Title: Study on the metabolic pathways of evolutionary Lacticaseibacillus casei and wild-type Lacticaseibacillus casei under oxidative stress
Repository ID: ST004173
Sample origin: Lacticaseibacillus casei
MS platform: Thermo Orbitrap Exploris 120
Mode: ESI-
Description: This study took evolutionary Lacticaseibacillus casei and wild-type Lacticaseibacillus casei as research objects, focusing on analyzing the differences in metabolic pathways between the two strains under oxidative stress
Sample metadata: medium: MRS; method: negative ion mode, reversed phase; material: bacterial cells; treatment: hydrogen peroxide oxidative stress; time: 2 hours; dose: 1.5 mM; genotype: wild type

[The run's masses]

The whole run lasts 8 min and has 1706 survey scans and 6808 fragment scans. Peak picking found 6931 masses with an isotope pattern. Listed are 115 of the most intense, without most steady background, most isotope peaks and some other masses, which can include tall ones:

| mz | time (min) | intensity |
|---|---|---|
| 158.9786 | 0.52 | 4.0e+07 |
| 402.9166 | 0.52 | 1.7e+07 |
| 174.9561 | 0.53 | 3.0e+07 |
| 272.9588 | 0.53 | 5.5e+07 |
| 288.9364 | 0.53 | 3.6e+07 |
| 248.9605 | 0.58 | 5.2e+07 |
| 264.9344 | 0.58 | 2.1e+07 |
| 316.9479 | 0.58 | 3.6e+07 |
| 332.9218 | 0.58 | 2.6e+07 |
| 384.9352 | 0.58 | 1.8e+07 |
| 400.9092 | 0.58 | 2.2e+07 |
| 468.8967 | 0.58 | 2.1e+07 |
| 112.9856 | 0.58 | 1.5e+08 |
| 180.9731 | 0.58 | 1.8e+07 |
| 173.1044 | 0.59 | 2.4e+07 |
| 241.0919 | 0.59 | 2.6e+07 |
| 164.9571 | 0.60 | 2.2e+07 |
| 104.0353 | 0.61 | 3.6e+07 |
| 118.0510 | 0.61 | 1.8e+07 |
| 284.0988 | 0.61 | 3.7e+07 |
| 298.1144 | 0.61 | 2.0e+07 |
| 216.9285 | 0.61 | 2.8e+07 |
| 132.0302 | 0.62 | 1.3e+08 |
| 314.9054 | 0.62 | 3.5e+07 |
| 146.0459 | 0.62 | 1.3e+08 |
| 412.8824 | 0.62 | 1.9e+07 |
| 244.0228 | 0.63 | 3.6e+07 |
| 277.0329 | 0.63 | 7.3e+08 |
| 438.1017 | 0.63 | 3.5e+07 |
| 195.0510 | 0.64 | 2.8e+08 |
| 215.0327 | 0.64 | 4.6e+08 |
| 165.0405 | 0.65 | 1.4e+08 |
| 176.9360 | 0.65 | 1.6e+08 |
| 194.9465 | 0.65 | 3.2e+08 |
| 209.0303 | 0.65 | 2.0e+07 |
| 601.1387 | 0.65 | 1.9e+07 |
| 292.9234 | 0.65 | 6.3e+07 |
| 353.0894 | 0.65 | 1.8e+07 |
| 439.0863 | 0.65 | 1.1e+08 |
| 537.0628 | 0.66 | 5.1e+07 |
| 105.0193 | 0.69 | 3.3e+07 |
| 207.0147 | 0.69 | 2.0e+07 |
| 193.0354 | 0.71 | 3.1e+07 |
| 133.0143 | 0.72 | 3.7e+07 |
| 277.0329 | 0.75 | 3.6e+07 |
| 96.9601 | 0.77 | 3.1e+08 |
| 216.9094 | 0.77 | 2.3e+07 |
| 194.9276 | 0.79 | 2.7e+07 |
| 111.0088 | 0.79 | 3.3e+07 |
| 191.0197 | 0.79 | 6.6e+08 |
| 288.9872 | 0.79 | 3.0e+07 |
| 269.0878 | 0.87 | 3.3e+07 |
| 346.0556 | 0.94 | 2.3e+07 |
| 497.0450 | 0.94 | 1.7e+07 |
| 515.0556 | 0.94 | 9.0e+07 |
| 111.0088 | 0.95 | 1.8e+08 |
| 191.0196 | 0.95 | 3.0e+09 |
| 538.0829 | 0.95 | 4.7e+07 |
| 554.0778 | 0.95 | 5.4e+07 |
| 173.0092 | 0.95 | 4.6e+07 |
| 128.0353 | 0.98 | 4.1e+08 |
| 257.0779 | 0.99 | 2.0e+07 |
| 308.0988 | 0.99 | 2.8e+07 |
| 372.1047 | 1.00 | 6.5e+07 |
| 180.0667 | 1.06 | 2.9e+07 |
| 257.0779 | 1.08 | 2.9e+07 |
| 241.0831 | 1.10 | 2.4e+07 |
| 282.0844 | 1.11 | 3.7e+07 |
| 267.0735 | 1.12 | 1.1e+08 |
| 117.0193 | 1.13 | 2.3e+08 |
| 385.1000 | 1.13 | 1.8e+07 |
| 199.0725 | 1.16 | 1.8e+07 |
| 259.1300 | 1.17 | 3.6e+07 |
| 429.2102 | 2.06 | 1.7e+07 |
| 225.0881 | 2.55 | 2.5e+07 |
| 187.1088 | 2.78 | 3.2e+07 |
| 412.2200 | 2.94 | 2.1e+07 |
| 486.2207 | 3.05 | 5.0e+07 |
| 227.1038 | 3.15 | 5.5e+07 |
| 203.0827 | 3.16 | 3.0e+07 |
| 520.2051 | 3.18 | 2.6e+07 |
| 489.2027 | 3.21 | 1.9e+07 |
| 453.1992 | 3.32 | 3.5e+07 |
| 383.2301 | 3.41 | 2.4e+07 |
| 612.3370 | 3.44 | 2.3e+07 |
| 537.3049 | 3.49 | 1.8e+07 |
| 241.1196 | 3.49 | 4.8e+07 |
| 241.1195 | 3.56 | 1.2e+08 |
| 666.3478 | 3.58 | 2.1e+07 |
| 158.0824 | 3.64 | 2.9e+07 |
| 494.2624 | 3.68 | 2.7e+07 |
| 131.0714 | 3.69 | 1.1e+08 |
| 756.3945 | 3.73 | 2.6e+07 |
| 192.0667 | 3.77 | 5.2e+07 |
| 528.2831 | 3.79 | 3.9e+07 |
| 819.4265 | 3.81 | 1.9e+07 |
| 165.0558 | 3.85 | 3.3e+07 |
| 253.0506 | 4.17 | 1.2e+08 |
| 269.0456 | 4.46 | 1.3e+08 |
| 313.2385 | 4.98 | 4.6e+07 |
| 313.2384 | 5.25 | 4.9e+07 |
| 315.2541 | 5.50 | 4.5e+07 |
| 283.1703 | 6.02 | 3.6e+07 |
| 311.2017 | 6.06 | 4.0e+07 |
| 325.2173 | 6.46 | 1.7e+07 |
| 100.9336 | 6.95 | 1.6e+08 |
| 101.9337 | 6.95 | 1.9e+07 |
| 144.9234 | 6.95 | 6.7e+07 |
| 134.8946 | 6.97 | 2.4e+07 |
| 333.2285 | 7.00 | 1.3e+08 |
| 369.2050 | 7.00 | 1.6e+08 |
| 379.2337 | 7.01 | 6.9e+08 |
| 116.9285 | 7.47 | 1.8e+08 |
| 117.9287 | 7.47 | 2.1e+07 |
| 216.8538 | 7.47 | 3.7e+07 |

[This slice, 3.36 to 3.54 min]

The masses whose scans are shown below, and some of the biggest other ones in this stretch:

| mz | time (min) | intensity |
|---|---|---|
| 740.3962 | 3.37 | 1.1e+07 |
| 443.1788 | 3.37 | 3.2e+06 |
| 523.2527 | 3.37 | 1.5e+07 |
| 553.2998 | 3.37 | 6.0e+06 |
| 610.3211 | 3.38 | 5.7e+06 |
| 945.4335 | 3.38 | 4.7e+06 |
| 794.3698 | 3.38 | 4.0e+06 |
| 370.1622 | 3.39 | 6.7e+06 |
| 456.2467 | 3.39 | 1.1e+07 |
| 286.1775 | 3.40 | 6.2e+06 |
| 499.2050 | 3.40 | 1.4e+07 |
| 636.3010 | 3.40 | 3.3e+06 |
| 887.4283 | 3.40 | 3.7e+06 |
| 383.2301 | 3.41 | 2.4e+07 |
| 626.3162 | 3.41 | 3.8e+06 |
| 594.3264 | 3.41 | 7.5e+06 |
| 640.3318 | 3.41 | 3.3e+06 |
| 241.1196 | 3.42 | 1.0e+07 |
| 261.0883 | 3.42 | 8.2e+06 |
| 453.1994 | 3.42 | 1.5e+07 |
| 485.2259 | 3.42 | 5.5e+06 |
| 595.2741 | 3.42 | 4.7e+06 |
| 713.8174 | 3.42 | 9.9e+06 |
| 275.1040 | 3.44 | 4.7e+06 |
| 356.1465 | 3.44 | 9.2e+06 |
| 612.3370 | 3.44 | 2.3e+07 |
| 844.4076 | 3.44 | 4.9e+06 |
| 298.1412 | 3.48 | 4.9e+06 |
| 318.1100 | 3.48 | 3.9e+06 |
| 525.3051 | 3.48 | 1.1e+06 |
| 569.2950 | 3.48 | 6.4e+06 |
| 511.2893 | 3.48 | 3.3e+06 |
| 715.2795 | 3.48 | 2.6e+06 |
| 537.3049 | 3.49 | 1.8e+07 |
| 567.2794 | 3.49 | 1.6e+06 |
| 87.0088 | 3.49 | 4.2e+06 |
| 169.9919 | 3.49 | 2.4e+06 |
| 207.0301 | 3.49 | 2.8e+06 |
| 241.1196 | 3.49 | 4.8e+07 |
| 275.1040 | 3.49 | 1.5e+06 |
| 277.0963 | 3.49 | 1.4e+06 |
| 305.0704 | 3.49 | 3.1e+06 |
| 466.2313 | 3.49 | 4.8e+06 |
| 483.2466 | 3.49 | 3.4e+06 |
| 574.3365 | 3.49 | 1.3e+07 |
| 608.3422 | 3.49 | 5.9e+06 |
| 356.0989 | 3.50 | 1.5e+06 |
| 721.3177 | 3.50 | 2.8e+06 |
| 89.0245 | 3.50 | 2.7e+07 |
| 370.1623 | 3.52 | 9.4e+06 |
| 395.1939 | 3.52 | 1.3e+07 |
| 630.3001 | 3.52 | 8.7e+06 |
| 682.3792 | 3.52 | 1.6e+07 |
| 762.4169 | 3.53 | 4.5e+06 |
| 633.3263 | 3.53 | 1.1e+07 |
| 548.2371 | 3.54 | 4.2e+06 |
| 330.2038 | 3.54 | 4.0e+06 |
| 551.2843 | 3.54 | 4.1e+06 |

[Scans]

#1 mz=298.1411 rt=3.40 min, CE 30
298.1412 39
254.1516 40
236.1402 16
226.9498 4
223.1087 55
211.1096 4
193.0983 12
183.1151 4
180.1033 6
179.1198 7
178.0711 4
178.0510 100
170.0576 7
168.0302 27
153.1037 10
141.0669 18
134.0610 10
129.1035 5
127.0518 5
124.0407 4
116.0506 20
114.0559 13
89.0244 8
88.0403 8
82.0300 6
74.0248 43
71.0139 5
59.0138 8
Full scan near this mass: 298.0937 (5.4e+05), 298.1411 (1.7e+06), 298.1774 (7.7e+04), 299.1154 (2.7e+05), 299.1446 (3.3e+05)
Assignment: Tentative composition C13H20N3O5-.
Annotated peaks: m/z 298.1412 C13H20N3O5- precursor; m/z 254.1516 C12H20N3O3-; m/z 236.1402 C12H18N3O2-; m/z 223.1087 C11H15N2O3-; m/z 211.1096 C10H15N2O3-; m/z 193.0983 C10H13N2O2-; m/z 180.1033 C10H14NO2-; m/z 179.1198 C10H15N2O-; m/z 178.0510 C9H8NO3-; m/z 170.0576 C6H8N3O3-; m/z 168.0302 C7H6NO4-; m/z 153.1037 C8H13N2O-; m/z 141.0669 C6H9N2O2-; m/z 134.0610 C8H8NO-; m/z 129.1035 C6H13N2O-; m/z 127.0518 C5H7N2O2-; m/z 124.0407 C6H6NO2-; m/z 116.0506 C8H6N-; m/z 114.0559 C5H8NO2-; m/z 89.0244 C3H5O3-; m/z 88.0403 C3H6NO2-; m/z 82.0300 C4H4NO-; m/z 74.0248 C2H4NO2-; m/z 71.0139 C3H3O2-; m/z 59.0138 C2H3O2-

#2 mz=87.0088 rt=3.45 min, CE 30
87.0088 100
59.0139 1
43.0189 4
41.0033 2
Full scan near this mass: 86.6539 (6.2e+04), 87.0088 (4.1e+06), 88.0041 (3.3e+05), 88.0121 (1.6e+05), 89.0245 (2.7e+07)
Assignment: Ion formula C3H3O3-; adduct and structure open.
Annotated peaks: m/z 87.0088 C3H3O3- precursor; m/z 59.0139 C2H3O2-; m/z 43.0189 C2H3O-; m/z 41.0033 C2HO-

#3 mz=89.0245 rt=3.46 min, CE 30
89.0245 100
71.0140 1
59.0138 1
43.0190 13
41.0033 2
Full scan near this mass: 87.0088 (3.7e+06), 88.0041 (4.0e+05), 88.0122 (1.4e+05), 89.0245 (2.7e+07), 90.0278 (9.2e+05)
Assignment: Ion formula C3H5O3-; adduct and structure open.
Annotated peaks: m/z 89.0245 C3H5O3- precursor; m/z 71.0140 C3H3O2-; m/z 59.0138 C2H3O2-; m/z 43.0190 C2H3O-; m/z 41.0033 C2HO-

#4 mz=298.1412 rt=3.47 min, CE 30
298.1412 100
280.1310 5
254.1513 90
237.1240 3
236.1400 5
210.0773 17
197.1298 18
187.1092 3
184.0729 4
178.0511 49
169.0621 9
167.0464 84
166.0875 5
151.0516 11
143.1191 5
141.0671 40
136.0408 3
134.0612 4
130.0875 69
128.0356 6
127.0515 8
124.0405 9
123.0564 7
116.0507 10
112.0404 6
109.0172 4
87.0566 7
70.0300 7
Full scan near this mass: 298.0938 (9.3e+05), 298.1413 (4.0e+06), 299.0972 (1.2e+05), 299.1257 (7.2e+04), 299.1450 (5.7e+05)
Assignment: Ion formula C13H20N3O5-; adduct and structure open.
Annotated peaks: m/z 298.1412 C13H20N3O5- precursor; m/z 280.1310 C13H18N3O4-; m/z 254.1513 C12H20N3O3-; m/z 236.1400 C12H18N3O2-; m/z 210.0773 C10H12NO4-; m/z 197.1298 C10H17N2O2-; m/z 184.0729 C7H10N3O3-; m/z 178.0511 C9H8NO3-; m/z 169.0621 C7H9N2O3-; m/z 167.0464 C7H7N2O3-; m/z 166.0875 C9H12NO2-; m/z 151.0516 C7H7N2O2-; m/z 143.1191 C7H15N2O-; m/z 141.0671 C6H9N2O2-; m/z 134.0612 C8H8NO-; m/z 130.0875 C6H12NO2-; m/z 128.0356 C5H6NO3-; m/z 127.0515 C5H7N2O2-; m/z 124.0405 C6H6NO2-; m/z 123.0564 C6H7N2O-; m/z 116.0507 C8H6N-; m/z 112.0404 C5H6NO2-; m/z 87.0566 C3H7N2O-; m/z 70.0300 C3H4NO-

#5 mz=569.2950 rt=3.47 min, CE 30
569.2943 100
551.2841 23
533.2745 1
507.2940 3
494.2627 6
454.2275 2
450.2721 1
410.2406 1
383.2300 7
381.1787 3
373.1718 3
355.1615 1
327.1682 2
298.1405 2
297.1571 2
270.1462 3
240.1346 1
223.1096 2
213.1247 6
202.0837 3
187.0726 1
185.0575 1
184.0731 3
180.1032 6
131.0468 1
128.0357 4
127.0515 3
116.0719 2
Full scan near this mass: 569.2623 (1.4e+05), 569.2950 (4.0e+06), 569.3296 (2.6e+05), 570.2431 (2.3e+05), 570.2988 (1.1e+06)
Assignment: Ion C25H41N6O9-, likely [M-H]- of C25H42N6O9; structure open.
Annotated peaks: m/z 569.2943 C25H41N6O9- precursor; m/z 551.2841 C25H39N6O8-; m/z 533.2745 C25H37N6O7-; m/z 507.2940 C24H39N6O6-; m/z 494.2627 C23H36N5O7-; m/z 383.2300 C18H31N4O5-; m/z 381.1787 C17H25N4O6-; m/z 373.1718 C15H25N4O7-; m/z 355.1615 C15H23N4O6-; m/z 327.1682 C14H23N4O5-; m/z 298.1405 C13H20N3O5-; m/z 297.1571 C13H21N4O4-; m/z 270.1462 C12H20N3O4-; m/z 240.1346 C11H18N3O3-; m/z 223.1096 C11H15N2O3-; m/z 213.1247 C10H17N2O3-; m/z 202.0837 C7H12N3O4-; m/z 187.0726 C7H11N2O4-; m/z 184.0731 C7H10N3O3-; m/z 180.1032 C10H14NO2-; m/z 131.0468 C4H7N2O3-; m/z 128.0357 C5H6NO3-; m/z 127.0515 C5H7N2O2-; m/z 116.0719 C5H10NO2-

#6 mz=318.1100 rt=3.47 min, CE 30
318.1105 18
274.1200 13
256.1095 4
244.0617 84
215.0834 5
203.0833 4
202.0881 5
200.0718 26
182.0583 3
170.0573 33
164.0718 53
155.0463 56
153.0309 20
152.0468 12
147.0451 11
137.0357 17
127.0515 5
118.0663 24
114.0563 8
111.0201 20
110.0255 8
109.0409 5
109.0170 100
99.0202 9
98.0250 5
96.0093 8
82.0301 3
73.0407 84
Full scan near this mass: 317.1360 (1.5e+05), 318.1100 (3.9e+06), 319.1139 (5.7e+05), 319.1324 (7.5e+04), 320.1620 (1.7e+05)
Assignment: Ion C15H16N3O5-, likely [M-H]- of C15H17N3O5; structure open. Class: Carboxylic acids and derivatives.
Annotated peaks: m/z 318.1105 C15H16N3O5- precursor; m/z 274.1200 C14H16N3O3-; m/z 244.0617 C13H10NO4-; m/z 215.0834 C12H11N2O2-; m/z 203.0833 C11H11N2O2-; m/z 202.0881 C12H12NO2-; m/z 200.0718 C12H10NO2-; m/z 170.0573 C6H8N3O3-; m/z 164.0718 C9H10NO2-; m/z 155.0463 C6H7N2O3-; m/z 153.0309 C6H5N2O3-; m/z 152.0468 C6H6N3O2-; m/z 147.0451 C9H7O2-; m/z 137.0357 C6H5N2O2-; m/z 127.0515 C5H7N2O2-; m/z 118.0663 C8H8N-; m/z 114.0563 C5H8NO2-; m/z 110.0255 C5H4NO2-; m/z 109.0409 C5H5N2O-; m/z 109.0170 C5H3NO2-•; m/z 99.0202 C3H3N2O2-; m/z 98.0250 C4H4NO2-; m/z 96.0093 C4H2NO2-; m/z 73.0407 C2H5N2O-
Possible structures for C15H17N3O5 [M-H]- (probability): O=C(CC1NC(=O)CNC1=O)NC(Cc1ccccc1)C(=O)O (in silico) 0.13; other 0.87

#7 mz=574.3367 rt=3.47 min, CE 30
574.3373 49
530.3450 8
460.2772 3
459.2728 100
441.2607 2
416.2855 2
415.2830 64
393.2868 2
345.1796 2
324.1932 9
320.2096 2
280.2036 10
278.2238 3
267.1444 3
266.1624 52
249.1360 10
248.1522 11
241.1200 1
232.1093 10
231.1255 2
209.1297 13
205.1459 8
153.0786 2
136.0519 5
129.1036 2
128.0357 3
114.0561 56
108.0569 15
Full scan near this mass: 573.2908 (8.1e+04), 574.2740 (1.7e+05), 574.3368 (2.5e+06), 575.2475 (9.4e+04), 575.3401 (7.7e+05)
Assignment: Ion formula C28H44N7O6-; adduct and structure open. Class: Polypeptides.
Annotated peaks: m/z 574.3373 C28H44N7O6- precursor; m/z 530.3450 C27H44N7O4-; m/z 459.2728 C23H35N6O4-; m/z 415.2830 C22H35N6O2-; m/z 324.1932 C16H26N3O4-; m/z 280.2036 C15H26N3O2-; m/z 266.1624 C12H20N5O2-; m/z 249.1360 C12H17N4O2-; m/z 248.1522 C12H18N5O-; m/z 232.1093 C12H14N3O2-; m/z 209.1297 C11H17N2O2-; m/z 205.1459 C11H17N4-; m/z 136.0519 C6H6N3O-; m/z 114.0561 C5H8NO2-; m/z 108.0569 C5H6N3-

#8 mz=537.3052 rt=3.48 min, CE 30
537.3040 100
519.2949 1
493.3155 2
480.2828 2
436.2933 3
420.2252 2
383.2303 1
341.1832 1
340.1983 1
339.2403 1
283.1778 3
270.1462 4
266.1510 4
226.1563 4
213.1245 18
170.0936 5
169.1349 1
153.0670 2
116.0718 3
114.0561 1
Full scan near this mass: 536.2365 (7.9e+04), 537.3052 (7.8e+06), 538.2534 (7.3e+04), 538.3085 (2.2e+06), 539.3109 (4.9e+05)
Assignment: Ion C25H41N6O7-, likely [M-H]- of C25H42N6O7; structure open. Class: Polypeptides.
Annotated peaks: m/z 537.3040 C25H41N6O7- precursor; m/z 519.2949 C25H39N6O6-; m/z 493.3155 C24H41N6O5-; m/z 480.2828 C23H38N5O6-; m/z 436.2933 C22H38N5O4-; m/z 420.2252 C20H30N5O5-; m/z 341.1832 C15H25N4O5-; m/z 340.1983 C15H26N5O4-; m/z 339.2403 C17H31N4O3-; m/z 283.1778 C13H23N4O3-; m/z 270.1462 C12H20N3O4-; m/z 266.1510 C13H20N3O3-; m/z 226.1563 C11H20N3O2-; m/z 213.1245 C10H17N2O3-; m/z 170.0936 C7H12N3O2-; m/z 169.1349 C9H17N2O-; m/z 153.0670 C7H9N2O2-; m/z 116.0718 C5H10NO2-; m/z 114.0561 C5H8NO2-
Possible structures for C25H42N6O7 [M-H]- (probability): CCC(C)C(NC(=O)C1CCCN1C(=O)CN)C(=O)NCC(=O)N1CCCC1C(=O)NC(C(=O)O)C(C)C 0.31; CC(C)CC(NC(=O)C1CCCN1C(=O)CN)C(=O)NCC(=O)N1CCCC1C(=O)NC(C(=O)O)C(C)C (in silico) 0.04; other 0.65

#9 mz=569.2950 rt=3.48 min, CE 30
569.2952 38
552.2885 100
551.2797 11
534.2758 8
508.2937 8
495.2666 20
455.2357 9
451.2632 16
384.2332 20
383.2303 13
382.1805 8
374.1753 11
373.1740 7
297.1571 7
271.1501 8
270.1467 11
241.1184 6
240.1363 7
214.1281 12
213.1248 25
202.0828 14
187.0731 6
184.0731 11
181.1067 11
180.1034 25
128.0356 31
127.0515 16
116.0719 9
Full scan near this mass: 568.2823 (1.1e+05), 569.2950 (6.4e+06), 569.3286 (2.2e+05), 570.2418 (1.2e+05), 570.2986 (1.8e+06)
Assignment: Ion C25H41N6O9-, likely [M-H]- of C25H42N6O9; structure open. Class: Polypeptides. This scan alone may not settle the call.
Annotated peaks: m/z 569.2952 C25H41N6O9- precursor; m/z 383.2303 C18H31N4O5-; m/z 297.1571 C13H21N4O4-; m/z 270.1467 C12H20N3O4-; m/z 240.1363 C11H18N3O3-; m/z 213.1248 C10H17N2O3-; m/z 202.0828 C7H12N3O4-; m/z 184.0731 C7H10N3O3-; m/z 180.1034 C10H14NO2-; m/z 128.0356 C5H6NO3-; m/z 127.0515 C5H7N2O2-; m/z 116.0719 C5H10NO2-

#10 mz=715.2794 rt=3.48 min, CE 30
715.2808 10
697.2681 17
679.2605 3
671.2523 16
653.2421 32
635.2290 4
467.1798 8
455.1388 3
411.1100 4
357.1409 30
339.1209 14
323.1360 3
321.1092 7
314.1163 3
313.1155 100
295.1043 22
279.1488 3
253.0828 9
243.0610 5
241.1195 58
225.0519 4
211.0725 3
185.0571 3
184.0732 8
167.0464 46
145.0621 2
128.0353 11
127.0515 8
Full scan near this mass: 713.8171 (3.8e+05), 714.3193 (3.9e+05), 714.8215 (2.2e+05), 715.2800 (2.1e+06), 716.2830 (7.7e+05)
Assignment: Ion C29H43N6O15-, likely [M-H]- of C29H44N6O15; structure open.
Annotated peaks: m/z 715.2808 C29H43N6O15- precursor; m/z 697.2681 C29H41N6O14-; m/z 671.2523 C27H39N6O14-; m/z 653.2421 C27H37N6O13-; m/z 411.1100 C10H23N2O15-; m/z 339.1209 C16H15N6O3-; m/z 321.1092 C15H17N2O6-; m/z 313.1155 C12H17N4O6-; m/z 253.0828 C11H13N2O5-; m/z 241.1195 C11H17N2O4-; m/z 225.0519 C9H9N2O5-; m/z 184.0732 C7H10N3O3-; m/z 167.0464 C7H7N2O3-; m/z 128.0353 C5H6NO3-; m/z 127.0515 C5H7N2O2-

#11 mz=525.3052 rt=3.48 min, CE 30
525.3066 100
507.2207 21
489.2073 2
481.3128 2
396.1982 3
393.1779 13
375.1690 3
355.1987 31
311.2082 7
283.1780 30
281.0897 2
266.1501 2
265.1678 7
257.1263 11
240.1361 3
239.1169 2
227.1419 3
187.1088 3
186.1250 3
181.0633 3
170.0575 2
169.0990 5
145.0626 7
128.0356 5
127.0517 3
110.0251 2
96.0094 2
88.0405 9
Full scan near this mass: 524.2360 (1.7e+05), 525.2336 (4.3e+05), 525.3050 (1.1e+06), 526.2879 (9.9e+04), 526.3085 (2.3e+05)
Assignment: Low-mass fragments fit 170.0575 C6H8N3O3-, 128.0356 C5H6NO3-, 127.0517 C5H7N2O2-, 110.0251 C5H4NO2-, 96.0094 C4H2NO2-, 88.0405 C3H6NO2-. No confident formula. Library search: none.

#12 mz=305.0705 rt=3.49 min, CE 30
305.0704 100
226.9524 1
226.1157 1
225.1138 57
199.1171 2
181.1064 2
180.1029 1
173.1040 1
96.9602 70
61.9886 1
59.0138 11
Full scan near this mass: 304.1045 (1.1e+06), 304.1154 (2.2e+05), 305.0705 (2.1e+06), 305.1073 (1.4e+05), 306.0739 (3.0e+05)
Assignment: Ion C12H17O7S-, likely [M-H]- of C12H18O7S; structure open.
Annotated peaks: m/z 305.0704 C12H17O7S- precursor; m/z 225.1138 C12H17O4-; m/z 96.9602 HO4S-; m/z 59.0138 C2H3O2-

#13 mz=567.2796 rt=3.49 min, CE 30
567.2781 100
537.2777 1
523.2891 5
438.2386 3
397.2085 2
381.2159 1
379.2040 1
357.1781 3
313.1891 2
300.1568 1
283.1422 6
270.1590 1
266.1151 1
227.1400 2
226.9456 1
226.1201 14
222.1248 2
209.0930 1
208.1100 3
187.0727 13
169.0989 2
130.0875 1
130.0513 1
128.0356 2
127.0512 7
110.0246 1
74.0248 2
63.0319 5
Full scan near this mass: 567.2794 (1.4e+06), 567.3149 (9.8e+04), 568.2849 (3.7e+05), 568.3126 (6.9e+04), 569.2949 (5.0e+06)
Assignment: Ion C25H39N6O9-, likely [M-H]- of C25H40N6O9; structure open.
Annotated peaks: m/z 567.2781 C25H39N6O9- precursor; m/z 523.2891 C24H39N6O7-; m/z 438.2386 C23H30N6O3-•; m/z 397.2085 C18H29N4O6-; m/z 357.1781 C15H25N4O6-; m/z 313.1891 C14H25N4O4-; m/z 300.1568 C13H22N3O5-; m/z 283.1422 C14H21NO5-•; m/z 266.1151 C12H16N3O4-; m/z 227.1400 C11H19N2O3-; m/z 226.1201 C10H16N3O3-; m/z 222.1248 C11H16N3O2-; m/z 209.0930 C10H13N2O3-; m/z 208.1100 C10H14N3O2-; m/z 187.0727 C7H11N2O4-; m/z 169.0989 C8H13N2O2-; m/z 130.0875 C6H12NO2-; m/z 130.0513 C5H8NO3-; m/z 128.0356 C5H6NO3-; m/z 127.0512 C5H7N2O2-; m/z 110.0246 C5H4NO2-; m/z 74.0248 C2H4NO2-

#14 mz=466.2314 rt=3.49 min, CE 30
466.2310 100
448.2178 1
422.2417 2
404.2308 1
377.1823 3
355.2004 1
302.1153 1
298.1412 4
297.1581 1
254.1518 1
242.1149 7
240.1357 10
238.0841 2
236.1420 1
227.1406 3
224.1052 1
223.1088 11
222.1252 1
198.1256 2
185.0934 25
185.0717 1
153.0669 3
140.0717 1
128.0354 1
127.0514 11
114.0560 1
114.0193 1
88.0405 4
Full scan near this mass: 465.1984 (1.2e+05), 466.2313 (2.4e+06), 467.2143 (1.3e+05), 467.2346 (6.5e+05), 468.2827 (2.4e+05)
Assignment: Ion formula C21H32N5O7-; adduct and structure open. Class: Polypeptides.
Annotated peaks: m/z 466.2310 C21H32N5O7- precursor; m/z 422.2417 C20H32N5O5-; m/z 377.1823 C18H25N4O5-; m/z 302.1153 C15H16N3O4-; m/z 298.1412 C13H20N3O5-; m/z 242.1149 C10H16N3O4-; m/z 240.1357 C11H18N3O3-; m/z 238.0841 C10H12N3O4-; m/z 227.1406 C11H19N2O3-; m/z 223.1088 C11H15N2O3-; m/z 222.1252 C11H16N3O2-; m/z 198.1256 C9H16N3O2-; m/z 185.0934 C8H13N2O3-; m/z 153.0669 C7H9N2O2-; m/z 140.0717 C7H10NO2-; m/z 128.0354 C5H6NO3-; m/z 127.0514 C5H7N2O2-; m/z 114.0560 C5H8NO2-; m/z 88.0405 C3H6NO2-

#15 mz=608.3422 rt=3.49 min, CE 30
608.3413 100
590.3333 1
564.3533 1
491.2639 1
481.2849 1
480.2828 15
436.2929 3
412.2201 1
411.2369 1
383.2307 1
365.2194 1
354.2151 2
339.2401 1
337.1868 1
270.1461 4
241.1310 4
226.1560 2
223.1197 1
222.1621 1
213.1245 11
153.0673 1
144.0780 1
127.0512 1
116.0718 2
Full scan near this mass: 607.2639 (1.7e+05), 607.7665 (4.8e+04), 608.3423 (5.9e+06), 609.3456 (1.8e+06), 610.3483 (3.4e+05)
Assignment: Ion C28H46N7O8-, likely [M-H]- of C28H47N7O8; structure open.
Annotated peaks: m/z 608.3413 C28H46N7O8- precursor; m/z 564.3533 C27H46N7O6-; m/z 480.2828 C23H38N5O6-; m/z 412.2201 C18H30N5O6-; m/z 411.2369 C18H31N6O5-; m/z 383.2307 C18H31N4O5-; m/z 354.2151 C16H28N5O4-; m/z 339.2401 C17H31N4O3-; m/z 337.1868 C15H29O8-; m/z 270.1461 C12H20N3O4-; m/z 241.1310 C10H17N4O3-; m/z 226.1560 C11H20N3O2-; m/z 213.1245 C10H17N2O3-; m/z 153.0673 C7H9N2O2-; m/z 144.0780 C5H10N3O2-; m/z 127.0512 C5H7N2O2-; m/z 116.0718 C5H10NO2-

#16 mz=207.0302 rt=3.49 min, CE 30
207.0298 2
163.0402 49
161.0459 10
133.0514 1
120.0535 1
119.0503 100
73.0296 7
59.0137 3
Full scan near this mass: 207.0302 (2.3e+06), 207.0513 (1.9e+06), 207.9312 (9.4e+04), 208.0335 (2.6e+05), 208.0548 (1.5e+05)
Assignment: Ion C10H7O5-, likely [M-H]- of C10H8O5; structure open.
Annotated peaks: m/z 207.0298 C10H7O5- precursor; m/z 163.0402 C9H7O3-; m/z 119.0503 C8H7O-
Possible structures for C10H8O5 [M-H]- (probability): 5-[(E)-2-carboxyethenyl]-2-hydroxybenzoic acid, O=C(O)C=Cc1ccc(O)c(C(=O)O)c1 0.04; 4-(2-carboxyethenyl)-2-hydroxybenzoic acid, O=C(O)C=Cc1ccc(C(=O)O)c(O)c1 0.03; 2-(4-hydroxy-3-oxo-1H-2-benzofuran-1-yl)acetic acid, O=C(O)CC1OC(=O)c2c(O)cccc21 0.03; other 0.90

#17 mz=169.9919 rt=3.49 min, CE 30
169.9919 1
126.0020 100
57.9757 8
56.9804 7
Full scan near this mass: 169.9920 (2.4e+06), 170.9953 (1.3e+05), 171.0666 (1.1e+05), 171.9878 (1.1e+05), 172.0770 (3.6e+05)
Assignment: Ion C6H4NO3S-, likely [M-H]- of C6H5NO3S; structure open.
Annotated peaks: m/z 169.9919 C6H4NO3S- precursor; m/z 126.0020 C5H4NOS-; m/z 57.9757 CNS-; m/z 56.9804 C2HS-
Possible structures for C6H5NO3S [M-H]- (probability): 2-acetyl-1,3-thiazole-4-carboxylic acid, CC(=O)c1nc(C(=O)O)cs1 0.23; 5-acetyl-1,3-thiazole-2-carboxylic acid, CC(=O)c1cnc(C(=O)O)s1 0.04; 2-acetyl-1,3-thiazole-5-carboxylic acid, CC(=O)c1ncc(C(=O)O)s1 0.03; other 0.70

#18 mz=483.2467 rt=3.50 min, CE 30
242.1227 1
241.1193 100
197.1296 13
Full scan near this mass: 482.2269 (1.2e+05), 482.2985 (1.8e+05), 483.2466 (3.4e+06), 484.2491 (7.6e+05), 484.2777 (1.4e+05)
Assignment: Tentative composition C22H35N4O8-.
Annotated peaks: m/z 241.1193 C11H17N2O4-; m/z 197.1296 C10H17N2O2-

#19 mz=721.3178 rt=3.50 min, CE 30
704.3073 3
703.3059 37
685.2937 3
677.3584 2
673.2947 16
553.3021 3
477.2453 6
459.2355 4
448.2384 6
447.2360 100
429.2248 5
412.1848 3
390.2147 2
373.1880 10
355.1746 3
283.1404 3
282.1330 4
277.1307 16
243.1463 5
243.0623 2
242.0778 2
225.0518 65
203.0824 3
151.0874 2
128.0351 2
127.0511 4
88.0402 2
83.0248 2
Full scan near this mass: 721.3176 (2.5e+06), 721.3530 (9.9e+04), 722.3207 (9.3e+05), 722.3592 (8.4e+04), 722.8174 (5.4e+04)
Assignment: Ion C31H45N8O12-, likely [M-H]- of C31H46N8O12; structure open.
Annotated peaks: m/z 703.3059 C31H43N8O11-; m/z 673.2947 C30H41N8O10-; m/z 373.1880 C19H25N4O4-; m/z 277.1307 C13H17N4O3-; m/z 243.1463 C10H19N4O3-; m/z 225.0518 C9H9N2O5-

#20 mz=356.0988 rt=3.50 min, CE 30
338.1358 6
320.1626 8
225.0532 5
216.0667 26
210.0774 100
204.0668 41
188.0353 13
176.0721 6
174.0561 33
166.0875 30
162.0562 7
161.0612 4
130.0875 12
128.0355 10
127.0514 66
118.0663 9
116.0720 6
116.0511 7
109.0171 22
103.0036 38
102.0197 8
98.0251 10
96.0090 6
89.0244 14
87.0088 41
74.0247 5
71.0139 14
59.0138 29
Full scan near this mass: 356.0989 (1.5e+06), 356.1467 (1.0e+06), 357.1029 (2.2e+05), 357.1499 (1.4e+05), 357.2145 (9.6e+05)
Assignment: Tentative composition C15H18NO9-.
Annotated peaks: m/z 216.0667 C12H10NO3-; m/z 210.0774 C10H12NO4-; m/z 204.0668 C11H10NO3-; m/z 188.0353 C10H6NO3-; m/z 176.0721 C10H10NO2-; m/z 174.0561 C10H8NO2-; m/z 166.0875 C9H12NO2-; m/z 162.0562 C9H8NO2-; m/z 161.0612 C10H9O2-; m/z 130.0875 C6H12NO2-; m/z 128.0355 C5H6NO3-; m/z 118.0663 C8H8N-; m/z 116.0720 C5H10NO2-; m/z 116.0511 C8H6N-; m/z 109.0171 C5H3NO2-•; m/z 103.0036 C3H3O4-; m/z 102.0197 C3H4NO3-; m/z 98.0251 C4H4NO2-; m/z 96.0090 C4H2NO2-; m/z 89.0244 C3H5O3-; m/z 87.0088 C3H3O3-; m/z 74.0247 C2H4NO2-; m/z 71.0139 C3H3O2-; m/z 59.0138 C2H3O2-

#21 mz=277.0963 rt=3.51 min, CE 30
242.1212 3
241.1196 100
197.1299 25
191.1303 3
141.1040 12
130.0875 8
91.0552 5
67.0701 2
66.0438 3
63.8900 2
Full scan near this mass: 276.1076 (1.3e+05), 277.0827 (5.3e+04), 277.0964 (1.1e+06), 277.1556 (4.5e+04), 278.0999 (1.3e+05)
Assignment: Ion C11H18ClN2O4-, likely [M+Cl]- of C11H18N2O4; structure open.
Annotated peaks: m/z 241.1196 C11H17N2O4-; m/z 197.1299 C10H17N2O2-; m/z 141.1040 C7H13N2O-; m/z 130.0875 C6H12NO2-; m/z 91.0552 C7H7-
Possible structures for C11H18N2O4 [M+Cl]- (probability): Pyroglutamylleucine, CC(C)CC(NC(=O)C1CCC(=O)N1)C(=O)O 0.06; CC(C)CC(N)C(=O)N1C(=O)CCC1C(=O)O (in silico) 0.04; PyroglutamylIsoleucine, CCC(C)C(NC(=O)C1CCC(=O)N1)C(=O)O 0.04; CC(C)CC1NC(=O)C(CCC(=O)O)NC1=O 0.03; CCC(C)C(N)C(=O)N1C(=O)CCC1C(=O)O (in silico) 0.03; other 0.80

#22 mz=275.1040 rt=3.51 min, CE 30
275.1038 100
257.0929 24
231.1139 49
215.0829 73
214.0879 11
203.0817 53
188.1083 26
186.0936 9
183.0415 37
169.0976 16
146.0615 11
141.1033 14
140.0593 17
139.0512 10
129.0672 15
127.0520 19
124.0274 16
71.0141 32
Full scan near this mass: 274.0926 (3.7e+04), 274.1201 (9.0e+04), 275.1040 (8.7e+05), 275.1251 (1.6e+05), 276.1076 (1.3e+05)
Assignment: Ion formula C14H15N2O4-; adduct and structure open. Class: Carboxylic acids and derivatives.
Annotated peaks: m/z 275.1038 C14H15N2O4- precursor; m/z 257.0929 C14H13N2O3-; m/z 231.1139 C13H15N2O2-; m/z 215.0829 C12H11N2O2-; m/z 214.0879 C13H12NO2-; m/z 203.0817 C11H11N2O2-; m/z 188.1083 C12H14NO-; m/z 183.0415 C7H7N2O4-; m/z 146.0615 C9H8NO-; m/z 140.0593 C6H8N2O2-•; m/z 139.0512 C6H7N2O2-; m/z 129.0672 C5H9N2O2-; m/z 127.0520 C5H7N2O2-; m/z 124.0274 C5H4N2O2-•; m/z 71.0141 C3H3O2-

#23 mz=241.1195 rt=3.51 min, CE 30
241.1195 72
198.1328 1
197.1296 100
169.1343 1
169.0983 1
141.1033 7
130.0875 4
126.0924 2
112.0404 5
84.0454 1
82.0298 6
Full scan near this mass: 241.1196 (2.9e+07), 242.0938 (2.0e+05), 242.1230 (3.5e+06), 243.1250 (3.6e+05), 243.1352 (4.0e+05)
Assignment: Appears at about the same time as scan 21, and together they fit one molecule, C11H18N2O4, as [M+Cl]- there and [M-H]- here. The ion is then C11H17N2O4-.
Annotated peaks: m/z 241.1195 C11H17N2O4- precursor; m/z 197.1296 C10H17N2O2-; m/z 141.1033 C7H13N2O-; m/z 112.0404 C5H6NO2-; m/z 82.0298 C4H4NO-

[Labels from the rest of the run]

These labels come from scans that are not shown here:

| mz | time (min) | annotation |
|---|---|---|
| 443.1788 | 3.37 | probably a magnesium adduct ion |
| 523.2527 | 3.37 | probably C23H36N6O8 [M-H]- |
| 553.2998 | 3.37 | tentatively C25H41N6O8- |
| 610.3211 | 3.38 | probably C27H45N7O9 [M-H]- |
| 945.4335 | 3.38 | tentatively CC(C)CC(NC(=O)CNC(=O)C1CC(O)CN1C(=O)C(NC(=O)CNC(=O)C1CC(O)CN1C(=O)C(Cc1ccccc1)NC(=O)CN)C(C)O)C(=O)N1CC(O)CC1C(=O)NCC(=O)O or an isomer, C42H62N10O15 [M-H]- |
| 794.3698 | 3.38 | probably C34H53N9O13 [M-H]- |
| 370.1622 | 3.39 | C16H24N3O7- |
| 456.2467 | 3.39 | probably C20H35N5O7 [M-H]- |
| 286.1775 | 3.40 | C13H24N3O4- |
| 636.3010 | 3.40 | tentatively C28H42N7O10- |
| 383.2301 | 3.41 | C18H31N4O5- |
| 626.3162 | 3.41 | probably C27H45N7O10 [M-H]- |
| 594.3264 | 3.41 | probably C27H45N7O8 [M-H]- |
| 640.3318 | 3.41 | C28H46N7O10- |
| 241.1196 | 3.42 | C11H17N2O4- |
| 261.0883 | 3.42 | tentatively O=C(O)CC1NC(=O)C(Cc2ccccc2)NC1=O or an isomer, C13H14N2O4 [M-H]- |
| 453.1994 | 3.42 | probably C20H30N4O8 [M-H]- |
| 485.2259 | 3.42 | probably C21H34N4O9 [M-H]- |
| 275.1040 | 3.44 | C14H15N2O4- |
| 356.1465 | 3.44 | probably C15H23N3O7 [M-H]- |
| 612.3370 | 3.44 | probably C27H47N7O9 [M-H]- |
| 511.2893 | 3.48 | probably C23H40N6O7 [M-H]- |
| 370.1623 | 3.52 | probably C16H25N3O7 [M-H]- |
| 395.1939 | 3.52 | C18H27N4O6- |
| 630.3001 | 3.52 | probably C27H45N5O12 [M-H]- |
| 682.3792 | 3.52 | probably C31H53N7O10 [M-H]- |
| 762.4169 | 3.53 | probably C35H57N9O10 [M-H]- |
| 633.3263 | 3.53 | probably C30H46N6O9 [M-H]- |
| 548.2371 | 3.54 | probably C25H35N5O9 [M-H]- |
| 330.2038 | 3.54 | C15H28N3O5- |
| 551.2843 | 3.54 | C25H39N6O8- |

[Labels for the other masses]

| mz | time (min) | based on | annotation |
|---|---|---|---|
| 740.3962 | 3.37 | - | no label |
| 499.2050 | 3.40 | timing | probably [M+HCOO]- of the molecule that gives 453.1994 (C20H30N4O8) |
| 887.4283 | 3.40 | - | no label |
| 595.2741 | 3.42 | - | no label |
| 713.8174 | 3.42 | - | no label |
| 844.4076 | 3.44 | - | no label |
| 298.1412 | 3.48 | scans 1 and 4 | tentatively C13H20N3O5- |
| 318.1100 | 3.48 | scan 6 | probably C15H17N3O5 [M-H]- |
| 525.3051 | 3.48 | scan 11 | no label |
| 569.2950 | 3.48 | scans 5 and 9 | probably C25H42N6O9 [M-H]- |
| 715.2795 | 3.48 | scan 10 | probably C29H44N6O15 [M-H]- |
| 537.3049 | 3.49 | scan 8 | probably C25H42N6O7 [M-H]- |
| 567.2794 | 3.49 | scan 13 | probably C25H40N6O9 [M-H]- |
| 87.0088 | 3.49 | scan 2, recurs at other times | C3H3O3- (perhaps background, or a peak's tail) |
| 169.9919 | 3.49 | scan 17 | probably C6H5NO3S [M-H]- |
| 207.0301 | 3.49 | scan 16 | probably C10H8O5 [M-H]- |
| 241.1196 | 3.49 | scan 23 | C11H17N2O4-, which with 277.0963 and 483.2466 fits [M-H]- of C11H18N2O4 |
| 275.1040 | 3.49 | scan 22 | C14H15N2O4- |
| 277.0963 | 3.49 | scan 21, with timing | probably [M+Cl]- of the molecule that gives 241.1196 (C11H18N2O4) |
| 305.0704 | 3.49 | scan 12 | probably C12H18O7S [M-H]- |
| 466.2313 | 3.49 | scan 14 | C21H32N5O7- |
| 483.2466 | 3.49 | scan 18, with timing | probably [2M-H]- of the molecule that gives 241.1196 (C11H18N2O4) |
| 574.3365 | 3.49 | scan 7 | C28H44N7O6- |
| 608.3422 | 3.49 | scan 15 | probably C28H47N7O8 [M-H]- |
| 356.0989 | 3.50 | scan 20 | tentatively C15H18NO9- |
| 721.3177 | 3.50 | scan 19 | probably C31H46N8O12 [M-H]- |
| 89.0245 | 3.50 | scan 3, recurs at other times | C3H5O3- (perhaps background, or a peak's tail) |

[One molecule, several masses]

- At 3.42 min, 2 masses probably come from one molecule, C20H30N4O8: 453.1994 [M-H]- and 499.2050 [M+HCOO]-.
- At 3.49 min, 3 masses probably come from one molecule, C11H18N2O4: 241.1196 [M-H]-, 277.0963 [M+Cl]- and 483.2466 [2M-H]-.